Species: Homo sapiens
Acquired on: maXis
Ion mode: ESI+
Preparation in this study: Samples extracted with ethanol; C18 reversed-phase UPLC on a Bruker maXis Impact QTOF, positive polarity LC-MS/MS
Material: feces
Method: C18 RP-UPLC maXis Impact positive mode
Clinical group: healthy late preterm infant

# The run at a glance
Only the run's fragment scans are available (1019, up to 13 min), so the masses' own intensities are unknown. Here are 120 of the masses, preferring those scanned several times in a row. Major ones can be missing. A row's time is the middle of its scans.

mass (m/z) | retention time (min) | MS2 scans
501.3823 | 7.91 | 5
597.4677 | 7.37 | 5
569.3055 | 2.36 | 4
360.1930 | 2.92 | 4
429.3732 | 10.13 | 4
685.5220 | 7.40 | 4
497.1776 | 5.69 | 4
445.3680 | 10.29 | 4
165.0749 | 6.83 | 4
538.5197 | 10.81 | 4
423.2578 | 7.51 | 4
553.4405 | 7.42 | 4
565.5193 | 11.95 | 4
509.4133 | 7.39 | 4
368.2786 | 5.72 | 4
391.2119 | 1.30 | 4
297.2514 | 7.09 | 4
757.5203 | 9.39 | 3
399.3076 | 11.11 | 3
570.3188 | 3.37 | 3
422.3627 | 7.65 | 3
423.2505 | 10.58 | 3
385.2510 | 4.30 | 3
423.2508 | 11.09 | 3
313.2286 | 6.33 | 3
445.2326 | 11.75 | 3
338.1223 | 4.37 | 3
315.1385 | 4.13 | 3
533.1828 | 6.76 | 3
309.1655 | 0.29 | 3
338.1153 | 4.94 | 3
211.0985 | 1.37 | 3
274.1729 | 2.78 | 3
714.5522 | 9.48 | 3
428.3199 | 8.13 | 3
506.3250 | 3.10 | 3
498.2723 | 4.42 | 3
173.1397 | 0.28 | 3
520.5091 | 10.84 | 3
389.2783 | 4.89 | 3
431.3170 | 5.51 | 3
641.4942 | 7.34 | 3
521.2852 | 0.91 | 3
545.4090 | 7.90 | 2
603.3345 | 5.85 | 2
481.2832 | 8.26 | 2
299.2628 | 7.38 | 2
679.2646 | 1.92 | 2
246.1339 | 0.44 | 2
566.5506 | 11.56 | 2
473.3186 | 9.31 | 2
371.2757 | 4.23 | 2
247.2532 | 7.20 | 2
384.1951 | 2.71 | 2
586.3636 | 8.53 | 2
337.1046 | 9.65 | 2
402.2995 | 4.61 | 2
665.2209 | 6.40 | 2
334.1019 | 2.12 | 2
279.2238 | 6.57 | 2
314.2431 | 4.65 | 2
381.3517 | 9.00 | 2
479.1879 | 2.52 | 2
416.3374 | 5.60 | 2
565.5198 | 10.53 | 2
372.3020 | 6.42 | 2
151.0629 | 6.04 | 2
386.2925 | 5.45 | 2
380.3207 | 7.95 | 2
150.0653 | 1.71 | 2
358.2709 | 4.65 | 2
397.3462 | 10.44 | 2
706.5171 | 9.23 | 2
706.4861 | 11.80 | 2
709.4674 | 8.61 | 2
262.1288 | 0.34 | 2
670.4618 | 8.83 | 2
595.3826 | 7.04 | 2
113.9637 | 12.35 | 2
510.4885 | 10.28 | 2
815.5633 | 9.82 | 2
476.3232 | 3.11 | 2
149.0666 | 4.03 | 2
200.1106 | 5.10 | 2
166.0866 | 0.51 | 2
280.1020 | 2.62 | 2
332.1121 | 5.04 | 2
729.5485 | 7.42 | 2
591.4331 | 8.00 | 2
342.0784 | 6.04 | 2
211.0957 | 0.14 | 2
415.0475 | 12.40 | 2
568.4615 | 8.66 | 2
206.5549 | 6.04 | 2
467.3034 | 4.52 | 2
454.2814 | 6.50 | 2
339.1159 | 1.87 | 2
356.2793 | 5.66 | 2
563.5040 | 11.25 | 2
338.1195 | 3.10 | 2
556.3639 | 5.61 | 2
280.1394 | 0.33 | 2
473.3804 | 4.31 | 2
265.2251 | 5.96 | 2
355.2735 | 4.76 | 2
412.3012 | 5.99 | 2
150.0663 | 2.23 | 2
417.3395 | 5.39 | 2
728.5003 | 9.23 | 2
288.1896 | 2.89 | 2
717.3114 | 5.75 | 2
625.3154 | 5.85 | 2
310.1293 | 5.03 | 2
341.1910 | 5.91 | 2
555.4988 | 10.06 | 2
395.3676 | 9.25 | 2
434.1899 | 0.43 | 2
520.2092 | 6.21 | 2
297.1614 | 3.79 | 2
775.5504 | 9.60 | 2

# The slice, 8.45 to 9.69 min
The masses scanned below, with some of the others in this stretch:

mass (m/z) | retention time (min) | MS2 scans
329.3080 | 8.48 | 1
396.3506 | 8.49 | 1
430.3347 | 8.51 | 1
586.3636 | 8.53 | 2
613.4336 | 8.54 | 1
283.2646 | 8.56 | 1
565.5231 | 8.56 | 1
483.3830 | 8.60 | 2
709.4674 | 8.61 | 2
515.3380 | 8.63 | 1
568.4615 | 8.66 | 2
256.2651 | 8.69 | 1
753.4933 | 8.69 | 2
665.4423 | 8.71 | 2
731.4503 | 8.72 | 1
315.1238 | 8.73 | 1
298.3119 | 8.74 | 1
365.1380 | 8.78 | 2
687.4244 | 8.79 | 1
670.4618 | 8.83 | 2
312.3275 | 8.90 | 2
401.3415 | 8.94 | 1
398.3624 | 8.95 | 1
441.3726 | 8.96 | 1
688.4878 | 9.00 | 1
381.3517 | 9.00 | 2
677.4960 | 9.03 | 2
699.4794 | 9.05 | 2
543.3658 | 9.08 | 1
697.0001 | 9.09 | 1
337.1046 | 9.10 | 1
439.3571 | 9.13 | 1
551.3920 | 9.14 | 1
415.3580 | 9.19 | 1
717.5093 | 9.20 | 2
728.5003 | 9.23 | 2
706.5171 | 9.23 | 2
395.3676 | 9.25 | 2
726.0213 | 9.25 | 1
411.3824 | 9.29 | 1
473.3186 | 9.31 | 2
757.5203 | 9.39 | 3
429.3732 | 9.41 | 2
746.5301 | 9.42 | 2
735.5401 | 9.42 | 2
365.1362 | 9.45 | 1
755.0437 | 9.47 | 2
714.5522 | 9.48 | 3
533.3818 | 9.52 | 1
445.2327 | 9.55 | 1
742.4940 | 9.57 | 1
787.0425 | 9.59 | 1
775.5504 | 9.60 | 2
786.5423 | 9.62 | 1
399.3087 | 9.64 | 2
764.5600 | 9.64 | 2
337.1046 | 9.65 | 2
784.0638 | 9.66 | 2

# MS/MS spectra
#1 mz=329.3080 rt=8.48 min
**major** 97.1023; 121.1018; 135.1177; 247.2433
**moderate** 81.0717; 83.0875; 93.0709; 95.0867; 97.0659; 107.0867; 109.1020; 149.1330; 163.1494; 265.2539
Ion C20H41O3+, likely [M+H]+ of C20H40O3; structure open.
Peaks: 93.0709 = C7H9+ | 95.0867 = C7H11+ | 97.0659 = C6H9O+ | 97.1023 = C7H13+ | 107.0867 = C8H11+ | 109.1020 = C8H13+ | 121.1018 = C9H13+ | 135.1177 = C10H15+ | 149.1330 = C11H17+ | 163.1494 = C12H19+ | 247.2433 = C18H31+ | 265.2539 = C18H33O+
Candidates for C20H40O3 [M+H]+, with the chance of each: ethyl 18-hydroxyoctadecanoate, CCOC(=O)CCCCCCCCCCCCCCCCCO: 7% | ethyl 12-hydroxyoctadecanoate, CCCCCCC(O)CCCCCCCCCCC(=O)OCC: 5% | ethyl 10-hydroxyoctadecanoate, CCCCCCCCC(O)CCCCCCCCC(=O)OCC: 3% | ethyl 9-hydroxyoctadecanoate, CCCCCCCCCC(O)CCCCCCCC(=O)OCC: 3% | not listed: 82%

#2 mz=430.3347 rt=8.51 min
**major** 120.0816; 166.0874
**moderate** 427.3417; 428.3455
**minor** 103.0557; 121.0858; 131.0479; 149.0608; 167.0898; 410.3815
Ion C27H44NO3+, likely [M+H]+ of C27H43NO3; structure open.
Peaks: 103.0557 = C8H7+ | 120.0816 = C8H10N+ | 166.0874 = C9H12NO2+

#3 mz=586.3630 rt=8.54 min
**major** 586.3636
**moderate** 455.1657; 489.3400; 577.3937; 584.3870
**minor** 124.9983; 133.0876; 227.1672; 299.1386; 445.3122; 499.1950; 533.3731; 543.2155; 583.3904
Not annotated.

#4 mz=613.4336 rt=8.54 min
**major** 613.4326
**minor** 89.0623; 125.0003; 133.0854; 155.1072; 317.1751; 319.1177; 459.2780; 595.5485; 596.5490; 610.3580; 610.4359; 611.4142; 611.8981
Composition C32H62NaO9+; not identified further. Another ion of the same compound would help confirm this.

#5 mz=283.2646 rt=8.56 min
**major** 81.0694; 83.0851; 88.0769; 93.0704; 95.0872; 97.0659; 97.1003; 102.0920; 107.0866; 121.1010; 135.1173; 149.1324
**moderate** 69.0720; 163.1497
Ion C18H35O2+, likely [M+H]+ of C18H34O2; structure open.
Peaks: 81.0694 = C6H9+ | 83.0851 = C6H11+ | 93.0704 = C7H9+ | 95.0872 = C7H11+ (loss of C11H24O2) | 97.0659 = C6H9O+ (loss of C12H26O) | 97.1003 = C7H13+ (loss of C11H22O2) | 107.0866 = C8H11+ | 121.1010 = C9H13+ | 135.1173 = C10H15+ | 149.1324 = C11H17+

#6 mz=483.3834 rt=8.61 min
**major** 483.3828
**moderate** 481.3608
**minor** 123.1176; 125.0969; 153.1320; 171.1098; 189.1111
Tentative composition C30H52NaO3+. This scan alone may not settle the call.

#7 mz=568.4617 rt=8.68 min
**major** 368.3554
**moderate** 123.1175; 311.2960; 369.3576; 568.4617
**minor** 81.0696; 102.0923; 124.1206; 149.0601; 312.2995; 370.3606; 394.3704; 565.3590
Ion C33H62NO6+, likely [M+H]+ of C33H61NO6; structure open.
Peaks: 102.0923 = C5H12NO+ | 123.1175 = C9H15+ | 149.0601 = C9H9O2+ | 311.2960 = C20H39O2+ | 368.3554 = C23H46NO2+ | 394.3704 = C25H48NO2+ (loss of C8H14O4) | 568.4617 = C33H62NO6+ precursor
Candidates for C33H61NO6 [M+H]+, with the chance of each: CCCCCCCCCCCCCCCCCC(=O)OCCN1C(C)(C)CC(OC(=O)CCC(=O)O)CC1(C)C (in silico): 22% | not listed: 78%

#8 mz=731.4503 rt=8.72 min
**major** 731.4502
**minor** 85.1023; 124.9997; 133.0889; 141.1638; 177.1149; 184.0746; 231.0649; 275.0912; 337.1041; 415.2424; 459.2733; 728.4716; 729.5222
Low-mass fragments fit 141.1638 C10H21+, 85.1023 C6H13+.

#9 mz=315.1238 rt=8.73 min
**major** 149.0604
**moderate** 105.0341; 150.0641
Likely Diethylene glycol dibenzoate, O=C(OCCOCCOC(=O)c1ccccc1)c1ccccc1 or a close isomer (C18H18O5, [M+H]+).
Peaks: 105.0341 = C7H5O+ | 149.0604 = C9H9O2+ (loss of C9H10O3)
Candidates for C18H18O5 [M+H]+, with the chance of each: Diethylene glycol dibenzoate, O=C(OCCOCCOC(=O)c1ccccc1)c1ccccc1: 42% | not listed: 58%

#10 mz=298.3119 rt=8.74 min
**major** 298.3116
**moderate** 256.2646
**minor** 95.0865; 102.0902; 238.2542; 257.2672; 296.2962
Ion C19H40NO+, likely [M+H]+ of C19H39NO; structure open.
Peaks: 95.0865 = C7H11+ | 102.0902 = C5H12NO+ (loss of C14H28) | 238.2542 = C16H32N+ (loss of C3H8O) | 256.2646 = C16H34NO+ (loss of C3H6) | 298.3116 = C19H40NO+ precursor

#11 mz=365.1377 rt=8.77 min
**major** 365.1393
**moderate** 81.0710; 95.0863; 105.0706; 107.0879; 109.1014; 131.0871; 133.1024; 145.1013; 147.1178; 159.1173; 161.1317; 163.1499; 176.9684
Tentative composition C22H21O5+.
Peaks: 81.0710 = C6H9+ | 95.0863 = C7H11+ | 105.0706 = C8H9+ | 109.1014 = C8H13+ | 131.0871 = C10H11+ | 133.1024 = C10H13+ | 145.1013 = C11H13+ | 147.1178 = C11H15+ | 159.1173 = C12H15+ | 365.1393 = C22H21O5+ precursor

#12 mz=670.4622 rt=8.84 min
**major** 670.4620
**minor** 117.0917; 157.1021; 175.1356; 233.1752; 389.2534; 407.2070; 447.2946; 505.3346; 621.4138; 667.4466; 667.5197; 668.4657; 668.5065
Low-mass fragments fit 157.1021 C12H13+.

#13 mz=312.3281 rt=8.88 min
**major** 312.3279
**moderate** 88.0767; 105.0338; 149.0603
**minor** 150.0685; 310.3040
Composition C20H42NO+; not identified further. This scan alone may not settle the call.

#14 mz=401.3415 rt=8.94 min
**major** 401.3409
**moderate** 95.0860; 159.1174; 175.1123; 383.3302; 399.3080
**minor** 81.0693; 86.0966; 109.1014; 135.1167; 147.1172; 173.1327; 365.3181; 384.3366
Losses from the precursor: H2O to 383.3302, 2 H2O to 365.3181. Low-mass fragments fit 159.1174 C12H15+, 147.1172 C11H15+, 95.0860 C7H11+, 86.0966 C5H12N+.

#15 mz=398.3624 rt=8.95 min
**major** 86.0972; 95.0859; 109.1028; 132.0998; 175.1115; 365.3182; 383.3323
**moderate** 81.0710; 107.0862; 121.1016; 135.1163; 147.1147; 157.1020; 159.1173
Low-mass fragments fit 159.1173 C12H15+, 157.1020 C12H13+, 121.1016 C9H13+, 109.1028 C8H13+, 107.0862 C8H11+, 95.0859 C7H11+, 86.0972 C5H12N+, 81.0710 C6H9+. Often a marker: 86.0972 (leucine or isoleucine immonium); isomers are possible.

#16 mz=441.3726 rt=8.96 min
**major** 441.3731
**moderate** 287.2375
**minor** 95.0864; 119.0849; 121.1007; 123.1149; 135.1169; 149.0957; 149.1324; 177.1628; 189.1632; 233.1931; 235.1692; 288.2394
Likely 11-oxo-alpha-amyrin, CC1CCC2(C)CCC3(C)C(=CC(=O)C4C5(C)CCC(O)C(C)(C)C5CCC43C)C2C1C (C30H48O2, [M+H]+).
Peaks: 95.0864 = C7H11+ | 119.0849 = C9H11+ | 121.1007 = C9H13+ | 135.1169 = C10H15+ | 149.0957 = C10H13O+ | 149.1324 = C11H17+ | 177.1628 = C13H21+ | 189.1632 = C14H21+ | 235.1692 = C15H23O2+ | 287.2375 = C20H31O+ (loss of C10H18O) | 441.3731 = C30H49O2+ precursor
Candidates for C30H48O2 [M+H]+, with the chance of each: 11-oxo-alpha-amyrin, CC1CCC2(C)CCC3(C)C(=CC(=O)C4C5(C)CCC(O)C(C)(C)C5CCC43C)C2C1C: 70% | 11-oxo-beta-amyrin, CC1(C)CCC2(C)CCC3(C)C(=CC(=O)C4C5(C)CCC(O)C(C)(C)C5CCC43C)C2C1: 16% | not listed: 14%

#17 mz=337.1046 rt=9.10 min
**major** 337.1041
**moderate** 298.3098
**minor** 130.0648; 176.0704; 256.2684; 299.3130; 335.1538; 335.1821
Tentative composition C18H18NaO5+. This scan alone may not settle the call.

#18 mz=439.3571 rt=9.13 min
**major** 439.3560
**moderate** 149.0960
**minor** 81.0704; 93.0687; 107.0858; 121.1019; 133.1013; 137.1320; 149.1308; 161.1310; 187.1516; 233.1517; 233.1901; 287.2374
Ion C30H47O2+, likely [M+H]+ of C30H46O2; structure open.
Peaks: 81.0704 = C6H9+ | 93.0687 = C7H9+ | 107.0858 = C8H11+ | 121.1019 = C9H13+ | 133.1013 = C10H13+ | 137.1320 = C10H17+ | 149.0960 = C10H13O+ | 161.1310 = C12H17+ | 233.1517 = C15H21O2+ | 233.1901 = C16H25O+ | 287.2374 = C20H31O+ (loss of C10H16O) | 439.3560 = C30H47O2+ precursor
Candidates for C30H46O2 [M+H]+, with the chance of each: Olean-12-ene-3,11-dione, CC1(C)CCC2(C)CCC3(C)C(=CC(=O)C4C5(C)CCC(=O)C(C)(C)C5CCC43C)C2C1: 16% | CC1CCC2(C)CCC3(C)C(=CC(=O)C4C5(C)CCC(=O)C(C)(C)C5CCC43C)C2C1C: 12% | CC1(CO)CCC2(C)CCC3(C)C(=CC(=O)C4C5(C)CC=CC(C)(C)C5CCC43C)C2C1: 5% | not listed: 67%

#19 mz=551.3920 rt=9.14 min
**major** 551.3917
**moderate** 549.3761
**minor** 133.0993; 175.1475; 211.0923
Tentative composition C30H56NaO7+. This scan alone may not settle the call.

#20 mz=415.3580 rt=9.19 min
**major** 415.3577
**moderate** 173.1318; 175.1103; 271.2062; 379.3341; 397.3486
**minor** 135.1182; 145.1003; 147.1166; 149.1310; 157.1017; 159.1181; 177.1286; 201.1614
Ion C28H47O2+, likely [M+H]+ of C28H46O2; structure open. This scan alone may not settle the call.
Peaks: 135.1182 = C10H15+ | 145.1003 = C11H13+ | 147.1166 = C11H15+ | 149.1310 = C11H17+ | 157.1017 = C12H13+ | 159.1181 = C12H15+ | 173.1318 = C13H17+ | 175.1103 = C12H15O+ | 177.1286 = C12H17O+ | 271.2062 = C19H27O+ (loss of C9H20O) | 379.3341 = C28H43+ (loss of 2 H2O) | 397.3486 = C28H45O+ (loss of H2O) | 415.3577 = C28H47O2+ precursor
Candidates for C28H46O2 [M+H]+, with the chance of each: CC(C)C(C)CCC(C)C1CCC2C3C(C=O)=C4CC(O)CCC4(C)C3CCC12C: 16% | CCC(CCCC1CCC2C3C(=O)C=C4CC(O)CCC4(C)C3CCC12C)C(C)C: 9% | CC(CCCC(C)(C)C)C1CCC2C3C(=O)C=C4CC(O)CCC4(C)C3CCC12C: 7% | 7-Ketocampesterol, CC(C)C(C)CCC(C)C1CCC2C3C(=O)C=C4CC(O)CCC4(C)C3CCC12C: 6% | C=C1C(O)CC(=CC=C2CCCC3(C)C2CCC3C(C)CCCC(C)(C)C)CC1O: 4% | not listed: 58%

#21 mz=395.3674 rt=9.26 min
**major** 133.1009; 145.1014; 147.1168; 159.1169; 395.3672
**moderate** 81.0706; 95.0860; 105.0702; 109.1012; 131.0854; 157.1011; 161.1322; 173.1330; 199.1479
Tentative composition C29H47+.
Peaks: 81.0706 = C6H9+ | 95.0860 = C7H11+ | 105.0702 = C8H9+ | 109.1012 = C8H13+ | 131.0854 = C10H11+ | 133.1009 = C10H13+ | 145.1014 = C11H13+ | 147.1168 = C11H15+ | 157.1011 = C12H13+ | 159.1169 = C12H15+ | 161.1322 = C12H17+ | 173.1330 = C13H17+ | 199.1479 = C15H19+ (loss of C14H28) | 395.3672 = C29H47+ precursor
Candidates, with the chance of each: Ikshusterol, CCC(CCC(C)C1CCC2C3C(O)C=C4CC(O)CCC4(C)C3CCC12C)C(C)C as [M+H-2H2O]+: 19% | Stigmast-4-ene-3,6-diol, CCC(CCC(C)C1CCC2C3CC(O)C4=CC(O)CCC4(C)C3CCC12C)C(C)C as [M+H-2H2O]+: 4% | CCC(CCC(C)C1CCC2C3C=CC4=CC=CCC4(C)C3CCC12C)C(C)C as [M+H]+: 4% | not listed: 73%

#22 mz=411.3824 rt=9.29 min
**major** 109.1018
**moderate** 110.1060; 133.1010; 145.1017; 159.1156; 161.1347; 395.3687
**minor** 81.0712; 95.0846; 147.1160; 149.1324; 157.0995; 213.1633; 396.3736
Ion C26H51O3+, likely [M+H]+ of C26H50O3; structure open. This scan alone may not settle the call.
Peaks: 81.0712 = C6H9+ | 95.0846 = C7H11+ | 109.1018 = C8H13+ | 133.1010 = C10H13+ | 145.1017 = C11H13+ | 147.1160 = C11H15+ | 149.1324 = C11H17+ | 159.1156 = C12H15+

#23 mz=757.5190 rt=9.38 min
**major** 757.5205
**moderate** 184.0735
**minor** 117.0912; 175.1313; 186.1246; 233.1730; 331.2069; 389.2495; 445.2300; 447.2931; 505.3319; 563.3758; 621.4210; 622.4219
Tentative composition C42H75N2NaO6P+. Another ion of the same compound would help confirm this.
Peaks: 117.0912 = C6H13O2+ | 175.1313 = C9H19O3+ | 186.1246 = C11H17NNa+ | 447.2931 = C20H45N2NaO5P+ | 757.5205 = C42H75N2NaO6P+ precursor

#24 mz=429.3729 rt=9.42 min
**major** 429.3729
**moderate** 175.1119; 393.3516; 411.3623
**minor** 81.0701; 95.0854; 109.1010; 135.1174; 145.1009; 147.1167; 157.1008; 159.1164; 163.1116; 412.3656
Tentatively CCC(CCC(C)C1CCC2C3C(=O)C=C4CC(O)CCC4(C)C3CCC12C)C(C)C or a related isomer (C29H48O2, [M+H]+).
Peaks: 81.0701 = C6H9+ | 95.0854 = C7H11+ | 109.1010 = C8H13+ | 135.1174 = C10H15+ | 145.1009 = C11H13+ | 147.1167 = C11H15+ | 157.1008 = C12H13+ | 159.1164 = C12H15+ | 163.1116 = C11H15O+ | 175.1119 = C12H15O+ | 393.3516 = C29H45+ (loss of 2 H2O) | 411.3623 = C29H47O+ (loss of H2O) | 429.3729 = C29H49O2+ precursor
Candidates for C29H48O2 [M+H]+, with the chance of each: CCC(CCC(C)C1CCC2C3C(=O)C=C4CC(O)CCC4(C)C3CCC12C)C(C)C: 24% | 6alpha-hydroxystigmast-4-en-3-one, CCC(CCC(C)C1CCC2C3CC(O)C4=CC(=O)CCC4(C)C3CCC12C)C(C)C: 10% | CCC(CCC(C)C1CCC2C3C(C=O)=C4CC(O)CCC4(C)C3CCC12C)C(C)C: 5% | not listed: 61%

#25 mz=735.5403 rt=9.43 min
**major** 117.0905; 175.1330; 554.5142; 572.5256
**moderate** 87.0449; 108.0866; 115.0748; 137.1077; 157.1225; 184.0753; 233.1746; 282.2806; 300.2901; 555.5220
Tentative composition C42H76N2O6P+.
Peaks: 87.0449 = C4H7O2+ | 115.0748 = C6H11O2+ | 117.0905 = C6H13O2+ | 157.1225 = C9H17O2+ | 175.1330 = C9H19O3+ | 282.2806 = C18H36NO+ | 300.2901 = C18H38NO2+

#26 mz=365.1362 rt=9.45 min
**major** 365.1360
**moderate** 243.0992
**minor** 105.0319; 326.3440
Tentative composition C20H22NaO5+.

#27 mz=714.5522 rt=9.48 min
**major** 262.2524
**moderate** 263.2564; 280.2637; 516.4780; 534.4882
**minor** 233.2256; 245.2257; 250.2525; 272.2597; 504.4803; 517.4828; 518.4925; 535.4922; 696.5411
A weak lead: HexCer 34:2;O3, C40H75NO9, [M+H]+.
Peaks: 233.2256 = C17H29+ | 245.2257 = C18H29+ | 250.2525 = C17H32N+ | 262.2524 = C18H32N+ | 272.2597 = C16H34NO2+ | 280.2637 = C18H34NO+ | 504.4803 = C33H62NO2+ | 516.4780 = C34H62NO2+ (loss of C6H14O7) | 518.4925 = C34H64NO2+ (loss of C6H12O7) | 534.4882 = C34H64NO3+ (loss of C6H12O6) | 696.5411 = C40H74NO8+ (loss of H2O)

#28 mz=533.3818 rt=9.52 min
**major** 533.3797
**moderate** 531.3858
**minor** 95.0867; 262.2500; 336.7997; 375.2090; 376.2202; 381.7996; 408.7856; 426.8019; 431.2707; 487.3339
Tentative composition C30H54NaO6+. Another ion of the same compound would help confirm this.

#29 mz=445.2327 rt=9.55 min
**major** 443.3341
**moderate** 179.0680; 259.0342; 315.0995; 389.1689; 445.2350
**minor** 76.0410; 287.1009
Tentative composition C20H39NaO7P+.

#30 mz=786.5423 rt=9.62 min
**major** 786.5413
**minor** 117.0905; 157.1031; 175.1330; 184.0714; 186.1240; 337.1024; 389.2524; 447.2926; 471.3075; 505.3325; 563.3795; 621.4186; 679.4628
Probably PC O-36:6, C44H78NO7P, as [M+Na]+. Another ion of the same compound would help confirm this.
Peaks: 117.0905 = C6H13O2+ | 175.1330 = C9H19O3+ | 186.1240 = C11H17NNa+ | 679.4628 = C37H69NaO7P+ (loss of C7H9N) | 786.5413 = C44H78NNaO7P+ precursor

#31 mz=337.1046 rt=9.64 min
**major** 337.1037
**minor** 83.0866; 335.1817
Tentative composition C18H18NaO5+. This scan alone may not settle the call.
Peaks: 83.0866 = C6H11+ | 337.1037 = C18H18NaO5+ precursor

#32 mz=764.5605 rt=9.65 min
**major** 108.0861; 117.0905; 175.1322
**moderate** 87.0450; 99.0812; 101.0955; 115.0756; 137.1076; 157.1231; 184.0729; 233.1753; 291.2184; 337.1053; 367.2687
Comes out with scan 30, and the two masses fit one molecule, C44H78NO7P, as [M+Na]+ there and [M+H]+ here. Probably PC O-36:6, C44H78NO7P, as [M+H]+. This scan alone may not settle the call.
Peaks: 87.0450 = C4H7O2+ | 99.0812 = C6H11O+ | 101.0955 = C6H13O+ | 115.0756 = C6H11O2+ | 117.0905 = C6H13O2+ | 157.1231 = C9H17O2+ | 175.1322 = C9H19O3+ | 184.0729 = C5H15NO4P+ | 233.1753 = C12H25O4+

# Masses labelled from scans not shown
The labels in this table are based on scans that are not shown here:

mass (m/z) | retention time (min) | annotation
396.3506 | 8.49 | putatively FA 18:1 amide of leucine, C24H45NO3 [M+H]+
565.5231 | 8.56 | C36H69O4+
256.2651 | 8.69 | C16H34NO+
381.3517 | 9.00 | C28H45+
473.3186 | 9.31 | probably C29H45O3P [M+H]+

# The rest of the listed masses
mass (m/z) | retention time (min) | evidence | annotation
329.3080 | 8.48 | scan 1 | probably C20H40O3 [M+H]+
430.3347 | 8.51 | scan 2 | probably C27H43NO3 [M+H]+
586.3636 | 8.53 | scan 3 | unassigned
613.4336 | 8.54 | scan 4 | probably C32H62NaO9+
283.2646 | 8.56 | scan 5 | probably C18H34O2 [M+H]+
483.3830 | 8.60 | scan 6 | tentatively C30H52NaO3+
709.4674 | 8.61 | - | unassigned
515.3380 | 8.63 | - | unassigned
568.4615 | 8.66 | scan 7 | probably C33H61NO6 [M+H]+
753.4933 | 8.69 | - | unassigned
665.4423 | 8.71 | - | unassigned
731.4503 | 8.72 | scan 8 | unassigned
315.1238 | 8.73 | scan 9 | likely Diethylene glycol dibenzoate or an isomer, C18H18O5 [M+H]+, usually a lab contaminant
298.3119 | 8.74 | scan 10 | probably C19H39NO [M+H]+
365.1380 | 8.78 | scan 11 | tentatively C22H21O5+
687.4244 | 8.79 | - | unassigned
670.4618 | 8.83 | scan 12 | unassigned
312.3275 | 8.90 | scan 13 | probably C20H42NO+
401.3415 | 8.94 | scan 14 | unassigned
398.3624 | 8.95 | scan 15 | unassigned
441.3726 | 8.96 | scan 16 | likely 11-oxo-alpha-amyrin, C30H48O2 [M+H]+
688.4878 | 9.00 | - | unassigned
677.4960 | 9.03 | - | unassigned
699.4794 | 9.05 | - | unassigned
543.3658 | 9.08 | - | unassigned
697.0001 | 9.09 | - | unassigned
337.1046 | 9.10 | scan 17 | tentatively C18H18NaO5+
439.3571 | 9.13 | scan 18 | probably C30H46O2 [M+H]+
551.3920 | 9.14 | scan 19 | tentatively C30H56NaO7+
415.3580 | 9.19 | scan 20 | probably C28H46O2 [M+H]+
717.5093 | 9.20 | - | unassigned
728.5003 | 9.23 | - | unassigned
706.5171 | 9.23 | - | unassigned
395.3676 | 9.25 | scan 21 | tentatively C29H47+
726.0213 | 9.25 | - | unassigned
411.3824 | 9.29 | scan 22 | probably C26H50O3 [M+H]+
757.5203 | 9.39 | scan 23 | tentatively C42H75N2NaO6P+
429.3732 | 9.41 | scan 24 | tentatively CCC(CCC(C)C1CCC2C3C(=O)C=C4CC(O)CCC4(C)C3CCC12C)C(C)C or an isomer, C29H48O2 [M+H]+
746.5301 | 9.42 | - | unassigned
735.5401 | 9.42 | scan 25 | tentatively C42H76N2O6P+
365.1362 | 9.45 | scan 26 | tentatively C20H22NaO5+
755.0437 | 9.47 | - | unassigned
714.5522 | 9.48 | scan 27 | tentatively HexCer 34:2;O3, C40H75NO9 [M+H]+
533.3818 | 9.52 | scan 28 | tentatively C30H54NaO6+
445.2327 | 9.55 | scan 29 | tentatively C20H39NaO7P+
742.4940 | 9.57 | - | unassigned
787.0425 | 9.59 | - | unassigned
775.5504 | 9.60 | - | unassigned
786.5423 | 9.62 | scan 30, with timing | probably [M+Na]+ of the molecule that gives 764.5600 (likely PC O-36:6)
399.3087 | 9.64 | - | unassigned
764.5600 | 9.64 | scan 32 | likely PC O-36:6, C44H78NO7P [M+H]+
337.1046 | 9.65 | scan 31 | tentatively C18H18NaO5+
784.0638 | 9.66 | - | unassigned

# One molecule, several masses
- At 9.64 min, 2 masses probably come from one molecule, likely PC O-36:6 (C44H78NO7P): 764.5600 [M+H]+ and 786.5423 [M+Na]+.